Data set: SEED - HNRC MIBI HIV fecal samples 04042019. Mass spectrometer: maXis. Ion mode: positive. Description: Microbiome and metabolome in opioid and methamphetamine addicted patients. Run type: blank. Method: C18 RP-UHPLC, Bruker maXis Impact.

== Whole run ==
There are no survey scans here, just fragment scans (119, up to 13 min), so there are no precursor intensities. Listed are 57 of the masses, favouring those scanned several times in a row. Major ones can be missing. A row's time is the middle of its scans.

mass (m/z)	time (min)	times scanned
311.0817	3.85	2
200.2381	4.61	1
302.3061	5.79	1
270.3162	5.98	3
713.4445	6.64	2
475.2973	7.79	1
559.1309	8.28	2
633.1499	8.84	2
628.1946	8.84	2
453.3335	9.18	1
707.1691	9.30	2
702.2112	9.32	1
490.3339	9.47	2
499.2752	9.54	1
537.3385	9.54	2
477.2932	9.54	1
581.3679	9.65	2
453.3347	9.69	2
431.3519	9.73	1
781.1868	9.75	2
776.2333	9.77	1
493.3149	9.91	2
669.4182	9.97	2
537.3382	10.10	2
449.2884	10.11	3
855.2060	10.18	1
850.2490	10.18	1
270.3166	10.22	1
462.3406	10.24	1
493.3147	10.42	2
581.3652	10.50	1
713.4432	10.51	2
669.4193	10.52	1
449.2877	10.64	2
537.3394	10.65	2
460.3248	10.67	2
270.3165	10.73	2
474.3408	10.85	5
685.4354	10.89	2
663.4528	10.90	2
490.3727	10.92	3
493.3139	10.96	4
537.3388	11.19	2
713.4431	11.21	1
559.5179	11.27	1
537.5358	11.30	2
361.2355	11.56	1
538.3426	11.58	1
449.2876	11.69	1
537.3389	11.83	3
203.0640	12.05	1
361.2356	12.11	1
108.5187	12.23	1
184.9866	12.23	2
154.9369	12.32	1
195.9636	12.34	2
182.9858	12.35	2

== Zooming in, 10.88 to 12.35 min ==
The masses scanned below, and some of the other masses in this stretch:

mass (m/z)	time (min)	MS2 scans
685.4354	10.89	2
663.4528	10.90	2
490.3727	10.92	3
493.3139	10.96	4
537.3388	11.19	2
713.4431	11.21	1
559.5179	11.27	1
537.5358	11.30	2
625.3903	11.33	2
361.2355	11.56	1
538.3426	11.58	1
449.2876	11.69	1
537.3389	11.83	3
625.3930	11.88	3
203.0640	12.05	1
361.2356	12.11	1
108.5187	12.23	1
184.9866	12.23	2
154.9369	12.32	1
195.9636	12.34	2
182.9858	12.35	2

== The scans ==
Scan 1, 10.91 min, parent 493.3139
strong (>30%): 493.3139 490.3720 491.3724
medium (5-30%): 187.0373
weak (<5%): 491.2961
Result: The ion is C26H46NaO7+. Another ion of the same compound would help confirm this. Some main peaks are unassigned, so the spectrum may be mixed.

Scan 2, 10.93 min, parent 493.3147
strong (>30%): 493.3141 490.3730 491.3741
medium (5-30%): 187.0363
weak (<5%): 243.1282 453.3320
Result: The ion is C26H46NaO7+. Another ion of the same compound would help confirm this.

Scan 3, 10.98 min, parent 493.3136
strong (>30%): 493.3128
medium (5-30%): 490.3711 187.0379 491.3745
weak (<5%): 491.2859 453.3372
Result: The ion is C26H46NaO7+. Another ion of the same compound would help confirm this.

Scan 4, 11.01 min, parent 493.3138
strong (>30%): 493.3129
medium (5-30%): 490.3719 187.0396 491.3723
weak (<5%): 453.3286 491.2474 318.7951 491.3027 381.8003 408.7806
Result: The ion is C26H46NaO7+. Another ion of the same compound would help confirm this.

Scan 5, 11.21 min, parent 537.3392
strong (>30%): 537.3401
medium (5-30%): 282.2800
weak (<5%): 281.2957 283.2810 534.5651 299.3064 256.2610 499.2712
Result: Best ion formula, uncertain: C28H50NaO8+. Another ion of the same compound would help confirm this.

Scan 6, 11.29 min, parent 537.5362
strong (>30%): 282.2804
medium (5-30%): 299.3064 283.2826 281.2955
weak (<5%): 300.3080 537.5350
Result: Tentatively N-[2-(hexadecanoylamino)ethyl]hexadecanamide, CCCCCCCCCCCCCCCC(=O)NCCNC(=O)CCCCCCCCCCCCCCC or a related isomer (C34H68N2O2, [M+H]+). Likely class: Fatty Acyls.
Assigned peaks: 281.2955 C18H37N2+ | 282.2804 C18H36NO+ | 299.3064 C18H39N2O+ | 537.5350 precursor

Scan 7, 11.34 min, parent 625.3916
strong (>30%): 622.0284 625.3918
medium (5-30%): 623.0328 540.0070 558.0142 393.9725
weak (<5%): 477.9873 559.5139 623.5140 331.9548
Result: Best ion formula, uncertain: C32H58NaO10+. Another ion of the same compound would help confirm this. Some main peaks are unassigned, so the spectrum may be mixed.

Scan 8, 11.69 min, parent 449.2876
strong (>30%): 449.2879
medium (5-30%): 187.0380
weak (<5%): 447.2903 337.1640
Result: The ion is C24H42NaO6+. Another ion of the same compound would help confirm this.

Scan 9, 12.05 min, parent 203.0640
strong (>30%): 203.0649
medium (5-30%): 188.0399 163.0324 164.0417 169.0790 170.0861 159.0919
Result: Likely formula C11H10N2S ([M+H]+, ion C11H11N2S+).
Assigned peaks: 159.0919 C10H11N2+ (loss of CS) | 163.0324 C8H7N2S+ (loss of C3H4) | 203.0649 precursor
Candidates, with the chance of each: 27% 1,6-dimethyl-[1,3]thiazolo[3,2-a]benzimidazole, Cc1ccc2c(c1)nc1scc(C)n12 as [M+H]+ | 15% 1,4-dimethyl-[1,3]thiazolo[3,2-a]benzimidazol-4-ium, Cc1csc2n1c1ccccc1[n+]2C as [M]+ | 10% Cc1ccc2nc3scc(C)n3c2c1 as [M+H]+ (in silico) | 48% none of these

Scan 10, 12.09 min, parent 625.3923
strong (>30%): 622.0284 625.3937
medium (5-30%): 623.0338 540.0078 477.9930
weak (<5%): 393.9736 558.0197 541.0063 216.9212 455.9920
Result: The ion is C32H58NaO10+. Another ion of the same compound would help confirm this. Some main peaks are unassigned, so the spectrum may be mixed.

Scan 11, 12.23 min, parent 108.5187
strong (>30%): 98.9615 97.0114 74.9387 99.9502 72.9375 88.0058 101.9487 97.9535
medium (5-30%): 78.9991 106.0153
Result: Reads as inorganic or metal-containing ion.

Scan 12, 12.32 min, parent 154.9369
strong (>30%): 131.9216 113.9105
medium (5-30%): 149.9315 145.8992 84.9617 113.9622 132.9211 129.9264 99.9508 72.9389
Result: Reads as inorganic or metal-containing ion.

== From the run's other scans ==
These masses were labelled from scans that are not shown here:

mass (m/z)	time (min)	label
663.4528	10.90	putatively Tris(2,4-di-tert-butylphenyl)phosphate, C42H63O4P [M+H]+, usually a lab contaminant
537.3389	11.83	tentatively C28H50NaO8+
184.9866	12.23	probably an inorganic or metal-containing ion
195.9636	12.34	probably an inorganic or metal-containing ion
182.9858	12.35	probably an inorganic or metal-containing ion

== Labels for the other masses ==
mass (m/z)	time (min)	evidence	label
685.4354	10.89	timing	probably [M+Na]+ of the molecule that gives 663.4528 (putatively Tris(2,4-di-tert-butylphenyl)phosphate), usually a lab contaminant
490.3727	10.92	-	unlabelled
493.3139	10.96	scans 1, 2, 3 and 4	probably C26H46NaO7+ (the spectrum may be mixed)
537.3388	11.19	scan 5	tentatively C28H50NaO8+
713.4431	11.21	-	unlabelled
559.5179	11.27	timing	probably [M+Na]+ of the molecule that gives 537.5358 (tentatively N-[2-(hexadecanoylamino)ethyl]hexadecanamide or an isomer), usually a lab contaminant
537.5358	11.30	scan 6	tentatively N-[2-(hexadecanoylamino)ethyl]hexadecanamide or an isomer, C34H68N2O2 [M+H]+, usually a lab contaminant
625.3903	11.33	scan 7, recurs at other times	tentatively C32H58NaO10+ (the spectrum may be mixed) (perhaps background, or a peak's tail)
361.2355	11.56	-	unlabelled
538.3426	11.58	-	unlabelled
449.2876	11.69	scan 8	probably C24H42NaO6+
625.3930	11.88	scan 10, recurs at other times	probably C32H58NaO10+ (the spectrum may be mixed) (perhaps background, or a peak's tail)
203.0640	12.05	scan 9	probably C11H10N2S [M+H]+
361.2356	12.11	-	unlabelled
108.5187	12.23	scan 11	probably an inorganic or metal-containing ion
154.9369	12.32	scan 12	probably an inorganic or metal-containing ion

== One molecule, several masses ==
- At 10.90 min, 2 masses probably come from one molecule, putatively Tris(2,4-di-tert-butylphenyl)phosphate (C42H63O4P), usually a lab contaminant: 663.4528 [M+H]+ and 685.4354 [M+Na]+.
- At 11.30 min, 2 masses probably come from one molecule, tentatively N-[2-(hexadecanoylamino)ethyl]hexadecanamide or an isomer (C34H68N2O2), usually a lab contaminant: 537.5358 [M+H]+ and 559.5179 [M+Na]+.